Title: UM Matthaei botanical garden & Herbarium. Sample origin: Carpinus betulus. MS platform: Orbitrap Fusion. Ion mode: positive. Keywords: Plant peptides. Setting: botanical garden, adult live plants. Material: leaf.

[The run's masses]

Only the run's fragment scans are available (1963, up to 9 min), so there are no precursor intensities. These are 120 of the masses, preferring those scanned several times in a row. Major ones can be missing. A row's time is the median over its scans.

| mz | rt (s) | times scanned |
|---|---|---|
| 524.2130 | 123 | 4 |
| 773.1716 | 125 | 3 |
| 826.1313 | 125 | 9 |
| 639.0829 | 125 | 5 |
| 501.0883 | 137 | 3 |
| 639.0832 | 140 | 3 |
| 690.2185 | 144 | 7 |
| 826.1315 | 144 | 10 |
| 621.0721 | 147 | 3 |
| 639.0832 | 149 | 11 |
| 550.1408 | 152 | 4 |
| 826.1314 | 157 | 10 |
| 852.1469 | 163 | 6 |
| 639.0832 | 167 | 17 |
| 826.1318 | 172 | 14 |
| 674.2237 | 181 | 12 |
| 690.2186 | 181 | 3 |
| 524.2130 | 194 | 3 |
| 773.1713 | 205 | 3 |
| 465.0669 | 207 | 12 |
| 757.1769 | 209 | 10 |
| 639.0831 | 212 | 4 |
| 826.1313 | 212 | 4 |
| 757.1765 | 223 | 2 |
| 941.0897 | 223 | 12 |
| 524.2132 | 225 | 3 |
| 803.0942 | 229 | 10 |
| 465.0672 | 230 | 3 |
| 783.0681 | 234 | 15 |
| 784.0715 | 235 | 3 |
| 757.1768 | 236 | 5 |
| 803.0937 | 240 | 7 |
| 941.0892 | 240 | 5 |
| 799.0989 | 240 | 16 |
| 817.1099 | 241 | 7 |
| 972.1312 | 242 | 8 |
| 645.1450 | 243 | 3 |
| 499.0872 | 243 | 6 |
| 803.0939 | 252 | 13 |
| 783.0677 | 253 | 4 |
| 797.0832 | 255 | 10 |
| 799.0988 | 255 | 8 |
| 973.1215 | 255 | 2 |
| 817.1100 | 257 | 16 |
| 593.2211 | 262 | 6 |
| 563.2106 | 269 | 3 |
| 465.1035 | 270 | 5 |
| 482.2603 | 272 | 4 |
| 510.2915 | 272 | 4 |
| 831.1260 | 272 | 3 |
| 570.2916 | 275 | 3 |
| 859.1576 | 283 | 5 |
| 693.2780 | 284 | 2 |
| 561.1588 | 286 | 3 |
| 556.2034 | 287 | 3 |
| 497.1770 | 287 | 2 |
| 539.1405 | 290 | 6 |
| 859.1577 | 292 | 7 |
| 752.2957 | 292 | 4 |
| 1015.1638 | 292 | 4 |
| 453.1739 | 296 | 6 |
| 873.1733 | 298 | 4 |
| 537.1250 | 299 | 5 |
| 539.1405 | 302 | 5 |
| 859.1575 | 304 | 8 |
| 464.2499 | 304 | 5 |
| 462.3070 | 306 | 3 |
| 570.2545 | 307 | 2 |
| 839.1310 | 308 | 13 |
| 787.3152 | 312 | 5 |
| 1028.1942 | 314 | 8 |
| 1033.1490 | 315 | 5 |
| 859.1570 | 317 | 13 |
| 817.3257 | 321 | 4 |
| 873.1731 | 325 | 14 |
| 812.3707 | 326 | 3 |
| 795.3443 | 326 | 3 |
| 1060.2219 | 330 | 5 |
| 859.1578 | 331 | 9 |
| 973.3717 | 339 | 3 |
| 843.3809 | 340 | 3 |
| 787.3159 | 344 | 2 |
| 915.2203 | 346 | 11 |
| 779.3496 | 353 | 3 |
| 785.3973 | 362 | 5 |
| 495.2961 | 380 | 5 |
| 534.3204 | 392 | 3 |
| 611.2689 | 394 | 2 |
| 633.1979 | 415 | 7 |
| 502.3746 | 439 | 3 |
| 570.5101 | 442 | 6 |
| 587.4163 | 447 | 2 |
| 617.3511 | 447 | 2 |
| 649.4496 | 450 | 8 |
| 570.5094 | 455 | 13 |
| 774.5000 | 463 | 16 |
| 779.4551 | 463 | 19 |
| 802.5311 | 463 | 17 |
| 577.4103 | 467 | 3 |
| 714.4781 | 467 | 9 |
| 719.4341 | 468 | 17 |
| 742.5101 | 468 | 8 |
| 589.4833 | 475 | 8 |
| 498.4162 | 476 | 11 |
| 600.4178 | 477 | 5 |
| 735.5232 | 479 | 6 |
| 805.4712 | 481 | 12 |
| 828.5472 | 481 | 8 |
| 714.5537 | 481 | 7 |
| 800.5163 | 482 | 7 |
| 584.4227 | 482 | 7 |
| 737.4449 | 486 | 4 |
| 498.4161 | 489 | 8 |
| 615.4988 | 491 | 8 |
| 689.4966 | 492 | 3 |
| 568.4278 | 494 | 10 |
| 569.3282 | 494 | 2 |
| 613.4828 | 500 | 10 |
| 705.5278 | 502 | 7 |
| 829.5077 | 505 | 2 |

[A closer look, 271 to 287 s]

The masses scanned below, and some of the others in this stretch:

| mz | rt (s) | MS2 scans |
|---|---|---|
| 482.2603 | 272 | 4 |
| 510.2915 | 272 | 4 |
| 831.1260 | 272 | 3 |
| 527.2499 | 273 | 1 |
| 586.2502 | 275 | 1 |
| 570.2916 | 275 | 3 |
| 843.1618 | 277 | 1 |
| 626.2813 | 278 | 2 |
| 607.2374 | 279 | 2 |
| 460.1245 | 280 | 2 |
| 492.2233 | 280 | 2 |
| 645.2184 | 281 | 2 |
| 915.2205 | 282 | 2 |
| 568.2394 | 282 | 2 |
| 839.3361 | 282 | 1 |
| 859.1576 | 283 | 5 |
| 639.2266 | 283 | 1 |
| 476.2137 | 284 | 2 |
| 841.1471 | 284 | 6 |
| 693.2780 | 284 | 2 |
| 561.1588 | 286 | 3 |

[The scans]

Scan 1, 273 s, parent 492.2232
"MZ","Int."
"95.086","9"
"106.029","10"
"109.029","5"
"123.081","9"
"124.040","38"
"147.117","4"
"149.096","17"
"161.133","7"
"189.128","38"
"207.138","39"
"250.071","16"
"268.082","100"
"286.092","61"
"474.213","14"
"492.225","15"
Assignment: Ion formula C25H34NO9+; adduct and structure open. Estimated probability 0.94.
Peaks: 95.086 = C7H11+; 106.029 = C6H4NO+; 109.029 = C6H5O2+; 123.081 = C8H11O+; 124.040 = C6H6NO2+; 147.117 = C11H15+; 149.096 = C10H13O+; 161.133 = C12H17+; 189.128 = C13H17O+; 207.138 = C13H19O2+; 250.071 = C12H12NO5+; 268.082 = C12H14NO6+; 286.092 = C12H16NO7+; 474.213 = C25H32NO8+ (loss of H2O); 492.225 = C25H34NO9+ precursor

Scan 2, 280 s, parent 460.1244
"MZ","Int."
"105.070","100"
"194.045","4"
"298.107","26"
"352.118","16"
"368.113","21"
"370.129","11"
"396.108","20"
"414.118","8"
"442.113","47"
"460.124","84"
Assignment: Ion formula C22H22NO10+; adduct and structure open. Estimated probability 0.94.
Peaks: 105.070 = C8H9+; 194.045 = C9H8NO4+; 298.107 = C17H16NO4+; 352.118 = C20H18NO5+; 368.113 = C20H18NO6+ (loss of C2H4O4); 370.129 = C20H20NO6+ (loss of C2H2O4); 396.108 = C21H18NO7+ (loss of CH2O2 + H2O); 414.118 = C21H20NO8+ (loss of CH2O2); 442.113 = C22H20NO9+ (loss of H2O); 460.124 = C22H22NO10+ precursor

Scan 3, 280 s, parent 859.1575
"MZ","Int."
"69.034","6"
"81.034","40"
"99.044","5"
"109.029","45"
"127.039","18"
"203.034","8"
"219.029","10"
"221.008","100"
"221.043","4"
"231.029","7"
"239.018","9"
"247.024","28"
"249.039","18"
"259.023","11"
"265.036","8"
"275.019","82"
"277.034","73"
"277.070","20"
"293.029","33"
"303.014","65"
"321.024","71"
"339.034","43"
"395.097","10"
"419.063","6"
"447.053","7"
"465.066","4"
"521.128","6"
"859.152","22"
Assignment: Best ion formula, uncertain: C38H35O23+. Estimated probability 0.59.
Peaks: 69.034 = C4H5O+; 81.034 = C5H5O+; 99.044 = C5H7O2+; 109.029 = C6H5O2+; 203.034 = C11H7O4+; 219.029 = C11H7O5+; 231.029 = C12H7O5+; 239.018 = C10H7O7+; 247.024 = C12H7O6+; 249.039 = C12H9O6+; 259.023 = C13H7O6+; 265.036 = C12H9O7+; 275.019 = C13H7O7+; 277.034 = C13H9O7+; 277.070 = C14H13O6+; 293.029 = C13H9O8+; 321.024 = C14H9O9+; 339.034 = C14H11O10+; 395.097 = C18H19O10+; 419.063 = C19H15O11+; 465.066 = C20H17O13+; 521.128 = C24H25O13+; 859.152 = C38H35O23+ precursor

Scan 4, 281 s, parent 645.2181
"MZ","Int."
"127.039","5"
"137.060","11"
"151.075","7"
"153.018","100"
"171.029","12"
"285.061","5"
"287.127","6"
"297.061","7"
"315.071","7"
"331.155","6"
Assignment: Best ion formula, uncertain: C32H37O14+. Estimated probability 0.78.
Peaks: 137.060 = C8H9O2+; 151.075 = C9H11O2+; 153.018 = C7H5O4+; 171.029 = C7H7O5+; 285.061 = C12H13O8+; 287.127 = C17H19O4+; 297.061 = C13H13O8+; 315.071 = C13H15O9+; 331.155 = C19H23O5+

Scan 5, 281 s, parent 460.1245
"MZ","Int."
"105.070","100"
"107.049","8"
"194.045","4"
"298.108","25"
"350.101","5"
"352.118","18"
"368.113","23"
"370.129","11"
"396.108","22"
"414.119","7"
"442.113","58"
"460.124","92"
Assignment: Likely formula C22H21NO10 ([M+H]+, ion C22H22NO10+). Estimated probability 0.86.
Peaks: 105.070 = C8H9+; 107.049 = C7H7O+; 194.045 = C9H8NO4+; 298.108 = C17H16NO4+; 350.101 = C20H16NO5+; 352.118 = C20H18NO5+; 368.113 = C20H18NO6+ (loss of C2H4O4); 370.129 = C20H20NO6+ (loss of C2H2O4); 396.108 = C21H18NO7+ (loss of CH2O2 + H2O); 414.119 = C21H20NO8+ (loss of CH2O2); 442.113 = C22H20NO9+ (loss of H2O); 460.124 = C22H22NO10+ precursor

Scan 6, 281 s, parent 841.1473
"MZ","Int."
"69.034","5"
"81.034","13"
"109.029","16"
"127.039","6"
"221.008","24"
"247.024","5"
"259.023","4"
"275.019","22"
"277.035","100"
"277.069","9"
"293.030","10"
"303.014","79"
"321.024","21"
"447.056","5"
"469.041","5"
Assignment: Best ion formula, uncertain: C38H33O22+. Estimated probability 0.64.
Peaks: 69.034 = C4H5O+; 81.034 = C5H5O+; 109.029 = C6H5O2+; 247.024 = C12H7O6+; 259.023 = C13H7O6+; 275.019 = C13H7O7+; 277.035 = C13H9O7+; 293.030 = C13H9O8+; 321.024 = C14H9O9+; 447.056 = C20H15O12+; 469.041 = C22H13O12+

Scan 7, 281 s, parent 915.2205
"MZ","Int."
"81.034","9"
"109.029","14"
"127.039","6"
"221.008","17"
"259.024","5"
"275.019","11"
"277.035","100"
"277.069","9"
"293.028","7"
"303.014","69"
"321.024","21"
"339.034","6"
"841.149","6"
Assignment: Fragments with one fitting formula: 109.029 C6H5O2+, 81.034 C5H5O+. No confident formula. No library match.

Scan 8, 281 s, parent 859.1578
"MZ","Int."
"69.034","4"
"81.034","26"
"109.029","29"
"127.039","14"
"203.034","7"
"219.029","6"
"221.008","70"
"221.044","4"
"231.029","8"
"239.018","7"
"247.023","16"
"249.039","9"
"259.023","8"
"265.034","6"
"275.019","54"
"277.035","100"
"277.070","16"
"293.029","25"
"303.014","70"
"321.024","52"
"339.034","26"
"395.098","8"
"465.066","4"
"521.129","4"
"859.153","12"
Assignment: Best ion formula, uncertain: C38H35O23+. Estimated probability 0.59.
Peaks: 69.034 = C4H5O+; 81.034 = C5H5O+; 109.029 = C6H5O2+; 203.034 = C11H7O4+; 219.029 = C11H7O5+; 221.044 = C11H9O5+; 231.029 = C12H7O5+; 239.018 = C10H7O7+; 247.023 = C12H7O6+; 249.039 = C12H9O6+; 259.023 = C13H7O6+; 265.034 = C12H9O7+; 275.019 = C13H7O7+; 277.035 = C13H9O7+; 277.070 = C14H13O6+; 293.029 = C13H9O8+; 321.024 = C14H9O9+; 339.034 = C14H11O10+; 395.098 = C18H19O10+; 465.066 = C20H17O13+; 521.129 = C24H25O13+; 859.153 = C38H35O23+ precursor

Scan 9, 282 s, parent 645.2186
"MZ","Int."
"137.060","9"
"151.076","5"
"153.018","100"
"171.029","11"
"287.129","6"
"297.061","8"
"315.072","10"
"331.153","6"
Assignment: Best ion formula, uncertain: C32H37O14+. Estimated probability 0.78.
Peaks: 137.060 = C8H9O2+; 151.076 = C9H11O2+; 153.018 = C7H5O4+; 171.029 = C7H7O5+; 287.129 = C17H19O4+; 297.061 = C13H13O8+; 315.072 = C13H15O9+; 331.153 = C19H23O5+

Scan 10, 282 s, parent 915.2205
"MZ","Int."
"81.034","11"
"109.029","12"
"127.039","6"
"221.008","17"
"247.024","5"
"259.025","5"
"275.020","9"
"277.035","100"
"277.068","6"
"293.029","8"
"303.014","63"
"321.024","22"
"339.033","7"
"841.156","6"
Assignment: Best ion formula, uncertain: C40H44NaO23+. This ion alone may not settle the call. Estimated probability 0.61.
Peaks: 81.034 = C5H5O+; 109.029 = C6H5O2+; 247.024 = C12H7O6+; 259.025 = C13H7O6+; 275.020 = C13H7O7+; 277.035 = C13H9O7+; 277.068 = C12H14NaO6+; 293.029 = C13H9O8+; 321.024 = C14H9O9+; 339.033 = C12H12NaO10+

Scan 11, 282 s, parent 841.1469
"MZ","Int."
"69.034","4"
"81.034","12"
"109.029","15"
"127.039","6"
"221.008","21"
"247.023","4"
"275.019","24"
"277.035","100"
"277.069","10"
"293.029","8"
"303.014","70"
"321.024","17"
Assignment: Best ion formula, uncertain: C38H33O22+. Estimated probability 0.64.
Peaks: 69.034 = C4H5O+; 81.034 = C5H5O+; 109.029 = C6H5O2+; 247.023 = C12H7O6+; 275.019 = C13H7O7+; 277.035 = C13H9O7+; 293.029 = C13H9O8+; 321.024 = C14H9O9+

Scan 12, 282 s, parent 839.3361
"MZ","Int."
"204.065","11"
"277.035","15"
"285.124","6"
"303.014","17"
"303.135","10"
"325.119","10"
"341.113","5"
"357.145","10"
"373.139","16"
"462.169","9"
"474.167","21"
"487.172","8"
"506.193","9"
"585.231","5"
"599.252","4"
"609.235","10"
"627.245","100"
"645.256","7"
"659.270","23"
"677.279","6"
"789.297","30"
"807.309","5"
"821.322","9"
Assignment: Likely formula C41H50N4O15 ([M+H]+, ion C41H51N4O15+). Estimated probability 0.94. Likely class: Tetrapyrroles and derivatives.
Peaks: 204.065 = C11H10NO3+; 285.124 = C16H17N2O3+; 303.135 = C16H19N2O4+; 325.119 = C18H17N2O4+; 341.113 = C18H17N2O5+; 357.145 = C19H21N2O5+; 373.139 = C19H21N2O6+; 474.167 = C26H24N3O6+; 487.172 = C24H27N2O9+; 506.193 = C27H28N3O7+; 609.235 = C33H37O11+; 677.279 = C34H45O14+; 789.297 = C40H45N4O13+; 807.309 = C40H47N4O14+ (loss of CH4O); 821.322 = C41H49N4O14+ (loss of H2O)

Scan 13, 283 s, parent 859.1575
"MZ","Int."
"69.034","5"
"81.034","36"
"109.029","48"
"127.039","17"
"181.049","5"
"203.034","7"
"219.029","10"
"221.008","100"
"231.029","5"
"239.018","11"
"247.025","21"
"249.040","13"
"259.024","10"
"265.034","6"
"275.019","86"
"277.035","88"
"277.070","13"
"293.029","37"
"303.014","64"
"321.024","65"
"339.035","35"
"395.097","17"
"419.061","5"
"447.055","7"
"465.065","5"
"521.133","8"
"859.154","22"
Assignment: Best ion formula, uncertain: C38H35O23+. Estimated probability 0.59.
Peaks: 69.034 = C4H5O+; 81.034 = C5H5O+; 109.029 = C6H5O2+; 181.049 = C9H9O4+; 203.034 = C11H7O4+; 219.029 = C11H7O5+; 231.029 = C12H7O5+; 239.018 = C10H7O7+; 247.025 = C12H7O6+; 249.040 = C12H9O6+; 259.024 = C13H7O6+; 265.034 = C12H9O7+; 275.019 = C13H7O7+; 277.035 = C13H9O7+; 277.070 = C14H13O6+; 293.029 = C13H9O8+; 321.024 = C14H9O9+; 339.035 = C14H11O10+; 395.097 = C18H19O10+; 419.061 = C19H15O11+; 447.055 = C20H15O12+; 465.065 = C20H17O13+; 859.154 = C38H35O23+ precursor

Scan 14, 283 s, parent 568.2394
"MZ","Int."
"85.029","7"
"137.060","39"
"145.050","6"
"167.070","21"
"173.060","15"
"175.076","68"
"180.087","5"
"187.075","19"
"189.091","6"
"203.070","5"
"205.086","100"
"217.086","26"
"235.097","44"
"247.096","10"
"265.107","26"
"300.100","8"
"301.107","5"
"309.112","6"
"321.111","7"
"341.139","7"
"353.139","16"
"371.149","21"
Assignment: [M+NH4]+ of C27H34O12; a weak lead is Isoeucommin A, COc1cc(C2OCC3C(c4cc(OC)c(O)c(OC)c4)OCC23)ccc1OC1OC(CO)C(O)C(O)C1O or something close to it. Estimated probability 0.52.
Peaks: 85.029 = C4H5O2+; 137.060 = C8H9O2+; 145.050 = C6H9O4+; 167.070 = C9H11O3+; 173.060 = C11H9O2+; 175.076 = C11H11O2+; 180.087 = C6H14NO5+; 187.075 = C12H11O2+; 189.091 = C12H13O2+; 203.070 = C12H11O3+; 205.086 = C12H13O3+; 217.086 = C13H13O3+; 235.097 = C13H15O4+; 247.096 = C14H15O4+; 265.107 = C14H17O5+; 301.107 = C17H17O5+; 309.112 = C19H17O4+; 341.139 = C20H21O5+; 371.149 = C21H23O6+
Possible structures for C27H34O12 [M+NH4]+ (probability): Isoeucommin A, COc1cc(C2OCC3C(c4cc(OC)c(O)c(OC)c4)OCC23)ccc1OC1OC(CO)C(O)C(O)C1O, p=0.26; Eucommin A, COc1cc(C2OCC3C(c4cc(OC)c(OC5OC(CO)C(O)C(O)C5O)c(OC)c4)OCC23)ccc1O, p=0.11; not listed, p=0.63

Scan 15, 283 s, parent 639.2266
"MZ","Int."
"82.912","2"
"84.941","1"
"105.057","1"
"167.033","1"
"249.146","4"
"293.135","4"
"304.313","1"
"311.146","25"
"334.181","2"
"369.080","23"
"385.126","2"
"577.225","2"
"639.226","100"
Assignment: Best ion formula, uncertain: C30H39O15+. A better scan would help confirm this.

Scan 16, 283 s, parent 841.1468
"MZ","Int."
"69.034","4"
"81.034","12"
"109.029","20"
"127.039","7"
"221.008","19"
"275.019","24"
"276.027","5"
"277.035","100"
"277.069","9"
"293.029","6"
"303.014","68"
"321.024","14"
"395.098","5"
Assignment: Best ion formula, uncertain: C38H33O22+. Estimated probability 0.64.
Peaks: 69.034 = C4H5O+; 81.034 = C5H5O+; 109.029 = C6H5O2+; 275.019 = C13H7O7+; 277.035 = C13H9O7+; 293.029 = C13H9O8+; 321.024 = C14H9O9+; 395.098 = C18H19O10+

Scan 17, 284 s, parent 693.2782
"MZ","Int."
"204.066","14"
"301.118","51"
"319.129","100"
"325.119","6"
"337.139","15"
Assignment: Best ion formula, uncertain: C35H41N4O11+. Estimated probability 0.74. Likely class: Tetrapyrroles and derivatives.
Peaks: 204.066 = C11H10NO3+; 301.118 = C16H17N2O4+; 319.129 = C16H19N2O5+; 325.119 = C18H17N2O4+; 337.139 = C16H21N2O6+

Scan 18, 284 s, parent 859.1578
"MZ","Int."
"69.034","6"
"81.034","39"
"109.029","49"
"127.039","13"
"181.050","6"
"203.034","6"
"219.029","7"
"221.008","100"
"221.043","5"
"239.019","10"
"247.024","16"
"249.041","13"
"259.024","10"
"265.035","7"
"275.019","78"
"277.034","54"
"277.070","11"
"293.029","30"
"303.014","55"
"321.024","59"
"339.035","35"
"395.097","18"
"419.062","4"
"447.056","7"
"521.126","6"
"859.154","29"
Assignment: Best ion formula, uncertain: C38H35O23+. Estimated probability 0.59.
Peaks: 69.034 = C4H5O+; 81.034 = C5H5O+; 109.029 = C6H5O2+; 181.050 = C9H9O4+; 203.034 = C11H7O4+; 219.029 = C11H7O5+; 239.019 = C10H7O7+; 247.024 = C12H7O6+; 249.041 = C12H9O6+; 259.024 = C13H7O6+; 265.035 = C12H9O7+; 275.019 = C13H7O7+; 277.034 = C13H9O7+; 277.070 = C14H13O6+; 293.029 = C13H9O8+; 321.024 = C14H9O9+; 339.035 = C14H11O10+; 395.097 = C18H19O10+; 419.062 = C19H15O11+; 447.056 = C20H15O12+; 521.126 = C31H21O8+; 859.154 = C38H35O23+ precursor

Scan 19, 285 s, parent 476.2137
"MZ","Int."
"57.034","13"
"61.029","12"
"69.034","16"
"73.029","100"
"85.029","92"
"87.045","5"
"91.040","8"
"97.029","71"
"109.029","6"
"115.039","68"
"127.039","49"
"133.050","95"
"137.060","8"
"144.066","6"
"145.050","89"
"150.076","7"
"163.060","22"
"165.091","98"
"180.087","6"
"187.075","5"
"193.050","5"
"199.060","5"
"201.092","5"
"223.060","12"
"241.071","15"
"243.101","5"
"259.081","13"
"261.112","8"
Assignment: Level 3: related to the [M+NH4]+ ion of Glucopyranoside, 2-phenylethyl 2-O-beta-D-xylopyranosyl-, OCC1OC(OCCc2ccccc2)C(OC2OCC(O)C(O)C2O)C(O)C1O, with +C2H2O (+42.0106 Da). Ion C21H34NO11+, neutral C21H30O11. The link is tentative.
Peaks: 57.034 = C3H5O+; 61.029 = C2H5O2+; 69.034 = C4H5O+; 73.029 = C3H5O2+; 85.029 = C4H5O2+; 87.045 = C4H7O2+; 91.040 = C3H7O3+; 97.029 = C5H5O2+; 109.029 = C6H5O2+; 115.039 = C5H7O3+; 133.050 = C5H9O4+; 145.050 = C6H9O4+; 150.076 = C5H12NO4+; 163.060 = C6H11O5+; 180.087 = C6H14NO5+; 193.050 = C10H9O4+; 201.092 = C13H13O2+; 223.060 = C11H11O5+; 241.071 = C11H13O6+; 243.101 = C15H15O3+; 259.081 = C11H15O7+; 261.112 = C15H17O4+

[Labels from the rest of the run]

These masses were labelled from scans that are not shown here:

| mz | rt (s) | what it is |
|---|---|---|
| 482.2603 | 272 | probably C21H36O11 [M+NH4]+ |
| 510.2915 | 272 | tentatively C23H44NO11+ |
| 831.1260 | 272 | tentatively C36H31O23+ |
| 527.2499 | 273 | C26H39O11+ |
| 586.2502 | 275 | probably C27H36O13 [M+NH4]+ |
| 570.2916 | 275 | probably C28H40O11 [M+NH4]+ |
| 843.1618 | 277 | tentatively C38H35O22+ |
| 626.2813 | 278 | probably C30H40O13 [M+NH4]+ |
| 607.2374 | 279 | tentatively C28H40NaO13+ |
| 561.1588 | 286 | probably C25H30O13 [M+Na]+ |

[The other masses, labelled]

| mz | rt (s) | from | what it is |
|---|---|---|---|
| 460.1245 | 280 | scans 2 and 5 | probably C22H21NO10 [M+H]+ |
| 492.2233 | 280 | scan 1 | C25H34NO9+ |
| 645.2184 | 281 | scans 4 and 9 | tentatively C32H37O14+ |
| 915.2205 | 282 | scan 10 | tentatively C40H44NaO23+ |
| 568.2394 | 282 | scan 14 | tentatively Isoeucommin A or an isomer, C27H34O12 [M+NH4]+ |
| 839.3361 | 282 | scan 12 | probably C41H50N4O15 [M+H]+ |
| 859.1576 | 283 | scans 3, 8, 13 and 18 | tentatively C38H35O23+ |
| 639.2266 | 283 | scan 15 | tentatively C30H39O15+ |
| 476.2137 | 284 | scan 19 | probably C21H30O11 [M+NH4]+ |
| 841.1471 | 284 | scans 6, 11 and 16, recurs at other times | tentatively C38H33O22+ (perhaps background, or a peak's tail) |
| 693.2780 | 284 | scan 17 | tentatively C35H41N4O11+ |